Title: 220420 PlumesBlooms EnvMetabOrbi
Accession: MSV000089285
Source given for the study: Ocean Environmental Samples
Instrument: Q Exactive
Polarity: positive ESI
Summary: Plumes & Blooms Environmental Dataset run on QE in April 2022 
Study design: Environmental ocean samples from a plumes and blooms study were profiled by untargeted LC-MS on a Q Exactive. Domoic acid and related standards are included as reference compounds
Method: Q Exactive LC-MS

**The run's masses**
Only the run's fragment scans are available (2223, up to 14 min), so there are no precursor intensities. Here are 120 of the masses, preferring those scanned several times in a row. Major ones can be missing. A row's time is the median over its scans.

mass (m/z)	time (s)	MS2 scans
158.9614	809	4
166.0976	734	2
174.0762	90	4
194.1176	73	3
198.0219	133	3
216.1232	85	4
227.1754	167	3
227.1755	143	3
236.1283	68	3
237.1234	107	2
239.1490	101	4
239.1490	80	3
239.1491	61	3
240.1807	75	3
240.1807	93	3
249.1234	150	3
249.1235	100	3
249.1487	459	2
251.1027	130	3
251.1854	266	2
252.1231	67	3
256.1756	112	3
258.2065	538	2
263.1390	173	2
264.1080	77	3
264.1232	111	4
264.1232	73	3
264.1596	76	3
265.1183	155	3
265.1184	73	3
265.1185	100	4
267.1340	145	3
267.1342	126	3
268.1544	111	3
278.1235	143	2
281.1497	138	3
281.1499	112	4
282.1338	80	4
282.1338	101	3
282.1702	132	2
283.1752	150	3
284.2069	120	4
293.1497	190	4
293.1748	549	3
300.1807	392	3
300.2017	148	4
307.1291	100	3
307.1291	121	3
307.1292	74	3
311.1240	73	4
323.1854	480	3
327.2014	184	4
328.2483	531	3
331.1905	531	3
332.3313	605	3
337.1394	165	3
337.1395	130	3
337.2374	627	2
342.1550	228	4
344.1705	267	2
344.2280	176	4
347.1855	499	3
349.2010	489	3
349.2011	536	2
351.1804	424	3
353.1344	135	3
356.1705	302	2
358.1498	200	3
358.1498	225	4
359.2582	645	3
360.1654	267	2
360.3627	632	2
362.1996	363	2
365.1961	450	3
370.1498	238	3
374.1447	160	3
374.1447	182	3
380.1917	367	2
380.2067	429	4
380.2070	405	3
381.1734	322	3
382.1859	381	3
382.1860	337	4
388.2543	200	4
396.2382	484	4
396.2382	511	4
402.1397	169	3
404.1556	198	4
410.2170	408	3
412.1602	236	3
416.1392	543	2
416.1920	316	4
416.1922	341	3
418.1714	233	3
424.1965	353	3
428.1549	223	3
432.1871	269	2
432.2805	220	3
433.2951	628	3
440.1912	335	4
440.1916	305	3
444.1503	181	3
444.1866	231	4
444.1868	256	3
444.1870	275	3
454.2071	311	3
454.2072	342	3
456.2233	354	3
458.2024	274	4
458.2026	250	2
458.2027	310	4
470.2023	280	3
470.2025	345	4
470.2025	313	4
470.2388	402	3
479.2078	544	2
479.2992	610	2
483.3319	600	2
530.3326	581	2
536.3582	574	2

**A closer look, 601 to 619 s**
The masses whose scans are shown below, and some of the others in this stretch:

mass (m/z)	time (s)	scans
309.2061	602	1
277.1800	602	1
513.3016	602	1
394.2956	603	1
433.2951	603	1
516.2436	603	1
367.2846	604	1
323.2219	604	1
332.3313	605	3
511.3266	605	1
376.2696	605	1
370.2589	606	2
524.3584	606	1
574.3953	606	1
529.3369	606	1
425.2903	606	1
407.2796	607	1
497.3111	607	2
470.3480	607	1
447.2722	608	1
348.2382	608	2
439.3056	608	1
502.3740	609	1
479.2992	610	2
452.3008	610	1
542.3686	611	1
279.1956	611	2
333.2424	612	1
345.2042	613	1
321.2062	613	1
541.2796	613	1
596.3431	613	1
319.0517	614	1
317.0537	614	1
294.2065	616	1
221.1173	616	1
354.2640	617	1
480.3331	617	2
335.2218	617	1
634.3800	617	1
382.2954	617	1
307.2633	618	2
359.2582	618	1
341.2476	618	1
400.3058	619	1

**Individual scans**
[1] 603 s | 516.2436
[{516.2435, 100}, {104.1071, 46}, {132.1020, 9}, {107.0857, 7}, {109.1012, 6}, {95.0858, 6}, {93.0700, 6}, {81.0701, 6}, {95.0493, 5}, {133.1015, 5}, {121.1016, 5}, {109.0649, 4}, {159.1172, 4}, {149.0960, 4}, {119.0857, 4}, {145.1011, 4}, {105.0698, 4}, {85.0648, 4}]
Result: Tentative formulas, best first: C24H38NO11+, score 0.80. If C24H38NO11+: assigned product ions: 149.0960 C10H13O+, 119.0857 C9H11+, 109.1012 C8H13+, 109.0649 C7H9O+, 107.0857 C8H11+, 105.0698 C8H9+, 95.0858 C7H11+, 95.0493 C6H7O+, 93.0700 C7H9+, 85.0648 C5H9O+, 81.0701 C6H9+.

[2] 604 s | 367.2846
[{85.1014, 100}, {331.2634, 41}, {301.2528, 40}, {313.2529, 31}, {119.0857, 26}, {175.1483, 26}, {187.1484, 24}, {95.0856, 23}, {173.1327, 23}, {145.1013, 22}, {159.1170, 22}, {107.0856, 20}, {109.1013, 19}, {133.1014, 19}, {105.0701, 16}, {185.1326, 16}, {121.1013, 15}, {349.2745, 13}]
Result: The ion is C22H39O4+.
Peak assignments: 85.1014 = C6H13+ | 95.0856 = C7H11+ | 105.0701 = C8H9+ | 107.0856 = C8H11+ | 109.1013 = C8H13+ | 119.0857 = C9H11+ | 173.1327 = C13H17+ | 175.1483 = C13H19+ loss of C9H20O4 | 185.1326 = C14H17+ | 187.1484 = C14H19+ | 301.2528 = C21H33O+ | 313.2529 = C22H33O+ loss of 3 H2O | 331.2634 = C22H35O2+ loss of 2 H2O | 349.2745 = C22H37O3+ loss of H2O

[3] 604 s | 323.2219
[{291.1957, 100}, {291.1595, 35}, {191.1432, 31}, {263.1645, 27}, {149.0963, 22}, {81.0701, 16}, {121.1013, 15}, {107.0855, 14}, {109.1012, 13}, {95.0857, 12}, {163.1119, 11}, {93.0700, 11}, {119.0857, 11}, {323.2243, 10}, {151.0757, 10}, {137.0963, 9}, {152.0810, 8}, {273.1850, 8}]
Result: Tentatively the lipid FA 18:4;O2 methyl ester (C19H30O4, [M+H]+).
Peak assignments: 81.0701 = C6H9+ | 93.0700 = C7H9+ | 95.0857 = C7H11+ | 107.0855 = C8H11+ | 109.1012 = C8H13+ | 119.0857 = C9H11+ | 137.0963 = C9H13O+ loss of C10H18O3 | 149.0963 = C10H13O+ loss of C9H18O3 | 151.0757 = C9H11O2+ loss of C10H20O2 | 163.1119 = C11H15O+ loss of C8H16O3 | 191.1432 = C13H19O+ loss of C6H12O3 | 263.1645 = C16H23O3+ loss of C3H8O | 273.1850 = C18H25O2+ | 291.1957 = C18H27O3+ loss of CH4O | 323.2243 = C19H31O4+ (precursor)

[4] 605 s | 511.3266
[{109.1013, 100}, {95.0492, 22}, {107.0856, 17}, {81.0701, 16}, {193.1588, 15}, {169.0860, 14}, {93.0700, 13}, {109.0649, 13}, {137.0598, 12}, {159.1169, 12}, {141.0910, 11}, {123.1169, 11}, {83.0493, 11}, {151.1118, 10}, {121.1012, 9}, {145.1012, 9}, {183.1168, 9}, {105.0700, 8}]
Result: Ion C28H47O8+, likely [M+H]+ of C28H46O8; structure open.
Peak assignments: 81.0701 = C6H9+ | 83.0493 = C5H7O+ | 93.0700 = C7H9+ | 95.0492 = C6H7O+ | 105.0700 = C8H9+ | 107.0856 = C8H11+ | 109.0649 = C7H9O+ | 109.1013 = C8H13+ | 123.1169 = C9H15+ | 137.0598 = C8H9O2+ | 141.0910 = C8H13O2+ | 151.1118 = C10H15O+ | 169.0860 = C9H13O3+ | 183.1168 = C14H15+ | 193.1588 = C13H21O+

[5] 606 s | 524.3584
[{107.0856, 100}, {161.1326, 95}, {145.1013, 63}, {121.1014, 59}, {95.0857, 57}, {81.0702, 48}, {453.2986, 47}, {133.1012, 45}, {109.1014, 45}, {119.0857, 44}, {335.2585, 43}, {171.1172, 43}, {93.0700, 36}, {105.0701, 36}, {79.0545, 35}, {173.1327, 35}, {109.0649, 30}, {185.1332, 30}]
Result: Ion C29H50NO7+, likely [M+NH4]+ of C29H46O7; structure open.
Peak assignments: 79.0545 = C6H7+ | 81.0702 = C6H9+ | 93.0700 = C7H9+ | 95.0857 = C7H11+ | 105.0701 = C8H9+ | 107.0856 = C8H11+ | 109.0649 = C7H9O+ | 109.1014 = C8H13+ | 119.0857 = C9H11+ | 161.1326 = C12H17+ | 171.1172 = C13H15+ | 173.1327 = C13H17+ | 185.1332 = C14H17+ | 335.2585 = C21H35O3+ loss of C8H15NO4

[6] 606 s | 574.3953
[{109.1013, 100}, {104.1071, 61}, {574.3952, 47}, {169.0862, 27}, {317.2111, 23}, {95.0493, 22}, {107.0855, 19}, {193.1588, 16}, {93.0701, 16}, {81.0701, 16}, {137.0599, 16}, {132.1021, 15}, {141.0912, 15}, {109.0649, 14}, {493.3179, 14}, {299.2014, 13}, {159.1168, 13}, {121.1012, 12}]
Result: Tentative formulas, best first: C30H56NO9+, score 0.80. If C30H56NO9+: assigned ions: 493.3179 C28H45O7+, 299.2014 C20H27O2+, 193.1588 C13H21O+, 169.0862 C9H13O3+, 141.0912 C8H13O2+, 137.0599 C8H9O2+, 109.1013 C8H13+, 109.0649 C7H9O+, 107.0855 C8H11+, 95.0493 C6H7O+, 93.0701 C7H9+, 81.0701 C6H9+.

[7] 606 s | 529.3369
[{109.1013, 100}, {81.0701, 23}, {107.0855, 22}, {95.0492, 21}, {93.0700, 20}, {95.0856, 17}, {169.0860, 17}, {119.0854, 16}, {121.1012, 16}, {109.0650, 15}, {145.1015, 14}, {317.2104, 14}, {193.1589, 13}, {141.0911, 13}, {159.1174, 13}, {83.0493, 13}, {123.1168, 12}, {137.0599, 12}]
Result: The ion is C28H49O9+. This ion alone may not settle the call.
Peak assignments: 81.0701 = C6H9+ | 83.0493 = C5H7O+ | 93.0700 = C7H9+ | 95.0492 = C6H7O+ | 95.0856 = C7H11+ | 107.0855 = C8H11+ | 109.0650 = C7H9O+ | 109.1013 = C8H13+ | 119.0854 = C9H11+ | 123.1168 = C9H15+ | 137.0599 = C8H9O2+ | 141.0911 = C8H13O2+ | 169.0860 = C9H13O3+ | 193.1589 = C13H21O+

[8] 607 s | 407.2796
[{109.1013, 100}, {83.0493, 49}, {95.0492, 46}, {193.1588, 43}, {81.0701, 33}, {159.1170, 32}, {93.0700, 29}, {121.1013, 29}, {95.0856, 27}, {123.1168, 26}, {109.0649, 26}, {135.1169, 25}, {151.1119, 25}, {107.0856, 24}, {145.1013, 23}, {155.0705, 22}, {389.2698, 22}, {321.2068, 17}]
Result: The ion is C24H39O5+.
Peak assignments: 81.0701 = C6H9+ | 83.0493 = C5H7O+ | 93.0700 = C7H9+ | 95.0492 = C6H7O+ | 95.0856 = C7H11+ | 107.0856 = C8H11+ | 109.0649 = C7H9O+ | 109.1013 = C8H13+ | 123.1168 = C9H15+ | 135.1169 = C10H15+ | 151.1119 = C10H15O+ | 155.0705 = C8H11O3+ | 193.1588 = C13H21O+ | 321.2068 = C19H29O4+ loss of C5H10O | 389.2698 = C24H37O4+ loss of H2O

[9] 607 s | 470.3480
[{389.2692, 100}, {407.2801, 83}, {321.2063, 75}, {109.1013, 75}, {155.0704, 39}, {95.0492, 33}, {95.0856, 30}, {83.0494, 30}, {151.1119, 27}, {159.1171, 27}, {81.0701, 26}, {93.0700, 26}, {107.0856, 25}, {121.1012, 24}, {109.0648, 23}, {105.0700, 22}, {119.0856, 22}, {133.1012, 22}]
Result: Best ion formula, uncertain: C26H48NO6+.
Peak assignments: 81.0701 = C6H9+ | 83.0494 = C5H7O+ | 93.0700 = C7H9+ | 95.0492 = C6H7O+ | 95.0856 = C7H11+ | 105.0700 = C8H9+ | 107.0856 = C8H11+ | 109.0648 = C7H9O+ | 109.1013 = C8H13+ | 119.0856 = C9H11+ | 151.1119 = C10H15O+ | 155.0704 = C8H11O3+ | 389.2692 = C24H37O4+ | 407.2801 = C24H39O5+

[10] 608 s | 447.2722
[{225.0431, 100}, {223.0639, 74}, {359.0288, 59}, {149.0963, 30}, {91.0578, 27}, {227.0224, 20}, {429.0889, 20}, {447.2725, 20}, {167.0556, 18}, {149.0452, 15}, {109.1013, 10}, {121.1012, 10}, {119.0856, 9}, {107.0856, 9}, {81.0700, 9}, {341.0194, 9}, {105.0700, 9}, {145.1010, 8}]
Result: Reads as siloxane background ion.

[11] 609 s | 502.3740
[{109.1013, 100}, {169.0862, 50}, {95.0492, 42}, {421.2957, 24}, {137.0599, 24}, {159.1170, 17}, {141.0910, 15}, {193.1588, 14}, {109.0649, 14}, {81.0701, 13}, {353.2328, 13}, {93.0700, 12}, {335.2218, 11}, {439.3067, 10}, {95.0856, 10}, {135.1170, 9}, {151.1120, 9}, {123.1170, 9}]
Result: Best ion formula, uncertain: C27H52NO7+.
Peak assignments: 81.0701 = C6H9+ | 93.0700 = C7H9+ | 95.0492 = C6H7O+ | 95.0856 = C7H11+ | 109.0649 = C7H9O+ | 109.1013 = C8H13+ | 123.1170 = C9H15+ | 135.1170 = C10H15+ | 137.0599 = C8H9O2+ | 141.0910 = C8H13O2+ | 151.1120 = C10H15O+ | 169.0862 = C9H13O3+ | 193.1588 = C13H21O+ | 421.2957 = C25H41O5+ | 439.3067 = C25H43O6+

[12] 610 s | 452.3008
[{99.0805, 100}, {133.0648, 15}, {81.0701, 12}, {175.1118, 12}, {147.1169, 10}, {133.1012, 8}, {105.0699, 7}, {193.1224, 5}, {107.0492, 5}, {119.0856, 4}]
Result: Ion C25H42NO6+, likely [M+NH4]+ of C25H38O6; structure open.
Peak assignments: 81.0701 = C6H9+ | 99.0805 = C6H11O+ | 105.0699 = C8H9+ | 107.0492 = C7H7O+ | 119.0856 = C9H11+ | 133.0648 = C9H9O+ | 147.1169 = C11H15+ | 175.1118 = C12H15O+ | 193.1224 = C12H17O2+

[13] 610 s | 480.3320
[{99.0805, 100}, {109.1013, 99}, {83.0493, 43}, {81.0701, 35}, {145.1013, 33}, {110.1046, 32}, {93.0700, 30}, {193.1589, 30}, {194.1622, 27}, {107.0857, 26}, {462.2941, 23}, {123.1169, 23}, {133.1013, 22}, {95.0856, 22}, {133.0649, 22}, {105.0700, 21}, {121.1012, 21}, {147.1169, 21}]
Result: Ion C27H46NO6+, likely [M+NH4]+ of C27H42O6; structure open.
Peak assignments: 81.0701 = C6H9+ | 83.0493 = C5H7O+ | 93.0700 = C7H9+ | 95.0856 = C7H11+ | 99.0805 = C6H11O+ | 105.0700 = C8H9+ | 107.0857 = C8H11+ | 109.1013 = C8H13+ | 123.1169 = C9H15+ | 133.0649 = C9H9O+ | 147.1169 = C11H15+ | 193.1589 = C13H21O+

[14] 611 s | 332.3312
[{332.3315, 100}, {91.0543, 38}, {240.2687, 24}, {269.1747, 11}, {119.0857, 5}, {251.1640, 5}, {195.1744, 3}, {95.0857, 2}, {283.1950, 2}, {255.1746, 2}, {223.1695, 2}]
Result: Likely Benzyl-dimethyl-tetradecylammonium, CCCCCCCCCCCCCC[N+](C)(C)Cc1ccccc1 or a close isomer (C23H42N, [M]+). Class: Benzene and substituted derivatives.
Peak assignments: 91.0543 = C7H7+ | 95.0857 = C7H11+ | 119.0857 = C9H11+ | 240.2687 = C16H34N+ loss of C7H8 | 332.3315 = C23H42N+ (precursor)

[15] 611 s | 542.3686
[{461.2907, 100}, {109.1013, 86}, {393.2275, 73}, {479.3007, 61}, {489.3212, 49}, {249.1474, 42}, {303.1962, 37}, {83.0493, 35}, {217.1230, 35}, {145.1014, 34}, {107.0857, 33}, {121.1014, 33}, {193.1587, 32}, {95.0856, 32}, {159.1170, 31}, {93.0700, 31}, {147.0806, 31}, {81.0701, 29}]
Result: Ion C29H52NO8+, likely [M+NH4]+ of C29H48O8; structure open.
Peak assignments: 81.0701 = C6H9+ | 83.0493 = C5H7O+ | 93.0700 = C7H9+ | 95.0856 = C7H11+ | 107.0857 = C8H11+ | 109.1013 = C8H13+ | 147.0806 = C10H11O+ | 193.1587 = C13H21O+ | 217.1230 = C14H17O2+ | 461.2907 = C27H41O6+ | 479.3007 = C27H43O7+ | 489.3212 = C29H45O6+ loss of 2 H2O + NH3

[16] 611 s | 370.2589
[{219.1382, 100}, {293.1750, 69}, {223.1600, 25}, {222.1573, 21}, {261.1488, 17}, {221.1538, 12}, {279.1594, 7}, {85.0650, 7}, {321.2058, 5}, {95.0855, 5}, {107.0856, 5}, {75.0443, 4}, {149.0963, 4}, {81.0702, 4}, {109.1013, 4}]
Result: Ion C20H36NO5+, likely [M+NH4]+ of C20H32O5; structure open. Much of the strong signal is not assigned to this ion.

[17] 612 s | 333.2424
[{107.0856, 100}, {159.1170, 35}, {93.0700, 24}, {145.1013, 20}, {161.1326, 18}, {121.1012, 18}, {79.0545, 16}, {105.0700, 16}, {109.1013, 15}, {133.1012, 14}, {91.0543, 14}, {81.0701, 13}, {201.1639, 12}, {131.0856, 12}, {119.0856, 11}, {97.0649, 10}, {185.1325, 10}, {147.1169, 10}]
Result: Ion C21H33O3+, likely [M+H]+ of C21H32O3; structure open.
Peak assignments: 79.0545 = C6H7+ | 81.0701 = C6H9+ | 91.0543 = C7H7+ | 93.0700 = C7H9+ | 97.0649 = C6H9O+ | 105.0700 = C8H9+ | 107.0856 = C8H11+ | 109.1013 = C8H13+ | 119.0856 = C9H11+ | 131.0856 = C10H11+ | 147.1169 = C11H15+ loss of C10H18O3 | 161.1326 = C12H17+ loss of C9H16O3 | 185.1325 = C14H17+ loss of C7H16O3 | 201.1639 = C15H21+ loss of C6H12O3

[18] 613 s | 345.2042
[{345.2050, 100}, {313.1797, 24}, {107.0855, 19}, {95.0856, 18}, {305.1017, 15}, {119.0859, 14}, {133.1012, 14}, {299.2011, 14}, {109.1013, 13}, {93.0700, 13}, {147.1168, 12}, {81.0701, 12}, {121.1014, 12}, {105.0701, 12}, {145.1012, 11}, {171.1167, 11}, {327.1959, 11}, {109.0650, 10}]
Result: Small ions: 171.1167 C13H15+, 147.1168 C11H15+, 119.0859 C9H11+, 109.1013 C8H13+, 109.0650 C7H9O+, 107.0855 C8H11+, 105.0701 C8H9+, 95.0856 C7H11+, 93.0700 C7H9+, 81.0701 C6H9+.

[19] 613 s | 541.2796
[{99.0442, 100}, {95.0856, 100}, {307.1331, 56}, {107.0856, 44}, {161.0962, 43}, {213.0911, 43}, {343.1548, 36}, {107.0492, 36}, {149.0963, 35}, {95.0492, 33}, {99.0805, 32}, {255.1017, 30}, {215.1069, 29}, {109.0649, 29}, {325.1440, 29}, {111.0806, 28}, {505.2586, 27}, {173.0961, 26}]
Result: The ion is C31H41O8+.
Peak assignments: 95.0492 = C6H7O+ | 95.0856 = C7H11+ | 99.0442 = C5H7O2+ | 99.0805 = C6H11O+ | 107.0492 = C7H7O+ | 107.0856 = C8H11+ | 109.0649 = C7H9O+ | 111.0806 = C7H11O+ | 149.0963 = C10H13O+ | 161.0962 = C11H13O+ | 173.0961 = C12H13O+ | 213.0911 = C14H13O2+ | 215.1069 = C14H15O2+ | 255.1017 = C16H15O3+ | 307.1331 = C20H19O3+ | 325.1440 = C20H21O4+ | 343.1548 = C20H23O5+ loss of C11H18O3 | 505.2586 = C31H37O6+ loss of 2 H2O

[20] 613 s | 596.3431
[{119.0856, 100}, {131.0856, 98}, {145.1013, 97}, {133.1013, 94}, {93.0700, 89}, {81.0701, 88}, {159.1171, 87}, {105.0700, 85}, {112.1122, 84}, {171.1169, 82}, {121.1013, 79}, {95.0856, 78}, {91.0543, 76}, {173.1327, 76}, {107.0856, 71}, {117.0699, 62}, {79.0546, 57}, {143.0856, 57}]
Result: The ion is C31H50NO10+.
Peak assignments: 79.0546 = C6H7+ | 81.0701 = C6H9+ | 91.0543 = C7H7+ | 93.0700 = C7H9+ | 95.0856 = C7H11+ | 105.0700 = C8H9+ | 107.0856 = C8H11+ | 117.0699 = C9H9+ | 119.0856 = C9H11+ | 131.0856 = C10H11+ | 143.0856 = C11H11+ | 171.1169 = C13H15+ | 173.1327 = C13H17+

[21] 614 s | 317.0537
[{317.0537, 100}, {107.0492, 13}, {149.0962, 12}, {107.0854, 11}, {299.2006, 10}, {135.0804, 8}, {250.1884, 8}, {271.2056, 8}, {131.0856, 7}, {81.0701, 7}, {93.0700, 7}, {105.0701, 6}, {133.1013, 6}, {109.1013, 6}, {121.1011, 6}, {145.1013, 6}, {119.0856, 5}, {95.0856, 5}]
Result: Small ions: 109.1013 C8H13+, 107.0854 C8H11+, 107.0492 C7H7O+, 105.0701 C8H9+, 95.0856 C7H11+, 93.0700 C7H9+, 81.0701 C6H9+. Tentative formulas, best first: C12H14ClN2O6+, score 0.33.

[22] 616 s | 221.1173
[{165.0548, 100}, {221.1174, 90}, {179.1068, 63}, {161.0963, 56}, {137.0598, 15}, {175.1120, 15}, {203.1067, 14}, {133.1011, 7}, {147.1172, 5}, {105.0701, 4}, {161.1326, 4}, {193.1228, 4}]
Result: The ion is C13H17O3+.
Peak assignments: 105.0701 = C8H9+ loss of C5H8O3 | 137.0598 = C8H9O2+ loss of C5H8O | 147.1172 = C11H15+ loss of C2H2O3 | 161.0963 = C11H13O+ loss of C2H4O2 | 165.0548 = C9H9O3+ loss of C4H8 | 175.1120 = C12H15O+ loss of CH2O2 | 179.1068 = C11H15O2+ loss of C2H2O | 193.1228 = C12H17O2+ loss of CO | 203.1067 = C13H15O2+ loss of H2O | 221.1174 = C13H17O3+ (precursor)

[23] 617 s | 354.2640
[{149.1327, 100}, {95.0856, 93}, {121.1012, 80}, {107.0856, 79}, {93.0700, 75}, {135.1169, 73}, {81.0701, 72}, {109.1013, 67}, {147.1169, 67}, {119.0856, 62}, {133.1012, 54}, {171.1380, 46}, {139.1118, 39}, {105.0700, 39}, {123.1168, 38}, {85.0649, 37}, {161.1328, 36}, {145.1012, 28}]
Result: The ion is C20H36NO4+.
Peak assignments: 81.0701 = C6H9+ | 85.0649 = C5H9O+ | 93.0700 = C7H9+ | 95.0856 = C7H11+ | 105.0700 = C8H9+ | 107.0856 = C8H11+ | 109.1013 = C8H13+ | 119.0856 = C9H11+ | 123.1168 = C9H15+ | 135.1169 = C10H15+ | 139.1118 = C9H15O+ | 147.1169 = C11H15+ | 149.1327 = C11H17+ | 161.1328 = C12H17+ loss of C8H19NO4 | 171.1380 = C10H19O2+ loss of C10H17NO2

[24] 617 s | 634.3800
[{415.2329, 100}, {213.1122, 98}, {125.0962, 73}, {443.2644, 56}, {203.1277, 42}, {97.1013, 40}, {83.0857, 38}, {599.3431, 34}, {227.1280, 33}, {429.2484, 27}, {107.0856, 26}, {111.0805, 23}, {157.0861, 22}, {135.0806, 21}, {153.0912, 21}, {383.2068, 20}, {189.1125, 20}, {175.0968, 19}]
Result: Ion C31H56NO12+, likely [M+NH4]+ of C31H52O12; structure open.
Peak assignments: 83.0857 = C6H11+ | 97.1013 = C7H13+ | 107.0856 = C8H11+ | 111.0805 = C7H11O+ | 125.0962 = C8H13O+ | 153.0912 = C9H13O2+ | 157.0861 = C8H13O3+ | 175.0968 = C8H15O4+ | 189.1125 = C9H17O4+ | 203.1277 = C10H19O4+ | 213.1122 = C11H17O4+ | 227.1280 = C12H19O4+ | 383.2068 = C20H31O7+ | 415.2329 = C21H35O8+ | 429.2484 = C22H37O8+ | 443.2644 = C23H39O8+ loss of C8H17NO4 | 599.3431 = C31H51O11+ loss of H2O + NH3

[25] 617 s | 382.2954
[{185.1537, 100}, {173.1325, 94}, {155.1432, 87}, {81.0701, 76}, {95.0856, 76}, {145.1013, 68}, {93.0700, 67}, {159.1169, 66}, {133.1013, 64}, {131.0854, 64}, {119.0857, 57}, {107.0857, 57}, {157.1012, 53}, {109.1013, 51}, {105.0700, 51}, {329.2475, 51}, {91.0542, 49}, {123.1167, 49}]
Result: Ion C22H40NO4+, likely [M+NH4]+ of C22H36O4; structure open.
Peak assignments: 81.0701 = C6H9+ | 91.0542 = C7H7+ | 93.0700 = C7H9+ | 95.0856 = C7H11+ | 105.0700 = C8H9+ | 107.0857 = C8H11+ | 109.1013 = C8H13+ | 119.0857 = C9H11+ | 123.1167 = C9H15+ | 131.0854 = C10H11+ | 155.1432 = C10H19O+ | 157.1012 = C12H13+ | 173.1325 = C13H17+ | 185.1537 = C11H21O2+ loss of C11H19NO2 | 329.2475 = C22H33O2+ loss of 2 H2O + NH3
Chance of each structure for C22H36O4 [M+NH4]+: Ciprostene (calcium salt), CCCCCC(O)C=CC1C(O)CC2(C)CC(=CCCCC(=O)O)CC12: 0.45 | CCCCC(C)(C)C(O)C=CC1C(O)CC2OC(=O)CCCC=CCC21: 0.03 | CCCCCC=CCC(O)C(O)C=CC1CC1C1CCCCCC(=O)O1: 0.03 | CCCCCC=CCC(O)C=CC(O)C1CC1C1CCCCCC(=O)O1: 0.03 | something else: 0.46

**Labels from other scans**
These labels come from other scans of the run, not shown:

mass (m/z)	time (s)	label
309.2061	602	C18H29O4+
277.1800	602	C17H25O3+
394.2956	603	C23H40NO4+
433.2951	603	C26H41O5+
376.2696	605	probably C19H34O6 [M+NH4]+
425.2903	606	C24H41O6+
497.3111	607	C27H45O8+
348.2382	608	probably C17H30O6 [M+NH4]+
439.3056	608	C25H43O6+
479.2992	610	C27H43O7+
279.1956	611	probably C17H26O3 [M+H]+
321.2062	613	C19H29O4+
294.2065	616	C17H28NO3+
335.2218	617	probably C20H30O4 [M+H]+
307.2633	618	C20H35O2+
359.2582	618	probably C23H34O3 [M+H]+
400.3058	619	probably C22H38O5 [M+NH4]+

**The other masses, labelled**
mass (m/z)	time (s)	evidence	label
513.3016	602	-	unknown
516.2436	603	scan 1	unknown
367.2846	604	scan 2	C22H39O4+
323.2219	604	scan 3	tentatively FA 18:4;O2 methyl ester, C19H30O4 [M+H]+
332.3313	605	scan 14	likely Benzyl-dimethyl-tetradecylammonium or an isomer, C23H42N [M]+, usually a lab contaminant
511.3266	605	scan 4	probably C28H46O8 [M+H]+
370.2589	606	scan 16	probably C20H32O5 [M+NH4]+ (the spectrum may be mixed)
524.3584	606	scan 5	probably C29H46O7 [M+NH4]+
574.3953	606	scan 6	unknown
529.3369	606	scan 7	probably C28H49O9+
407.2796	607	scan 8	C24H39O5+
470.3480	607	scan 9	tentatively C26H48NO6+
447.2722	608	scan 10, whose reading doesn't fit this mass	unknown
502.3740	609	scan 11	tentatively C27H52NO7+, in a PEG-type series, so probably a contaminant
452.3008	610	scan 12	probably C25H38O6 [M+NH4]+
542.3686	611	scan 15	probably C29H48O8 [M+NH4]+
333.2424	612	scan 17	probably C21H32O3 [M+H]+
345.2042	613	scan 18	unknown
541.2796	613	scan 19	C31H41O8+
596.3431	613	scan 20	C31H50NO10+
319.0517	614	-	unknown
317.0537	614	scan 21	unknown
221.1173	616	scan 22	C13H17O3+
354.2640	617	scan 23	C20H36NO4+
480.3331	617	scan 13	probably C27H42O6 [M+NH4]+
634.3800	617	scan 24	probably C31H52O12 [M+NH4]+
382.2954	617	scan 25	probably C22H36O4 [M+NH4]+
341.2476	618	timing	probably [M+H-H2O]+ of the molecule that gives 359.2582 (C23H34O3)

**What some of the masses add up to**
- At 618 s, 2 masses probably come from one molecule, C23H34O3: 359.2582 [M+H]+ and 341.2476 [M+H-H2O]+.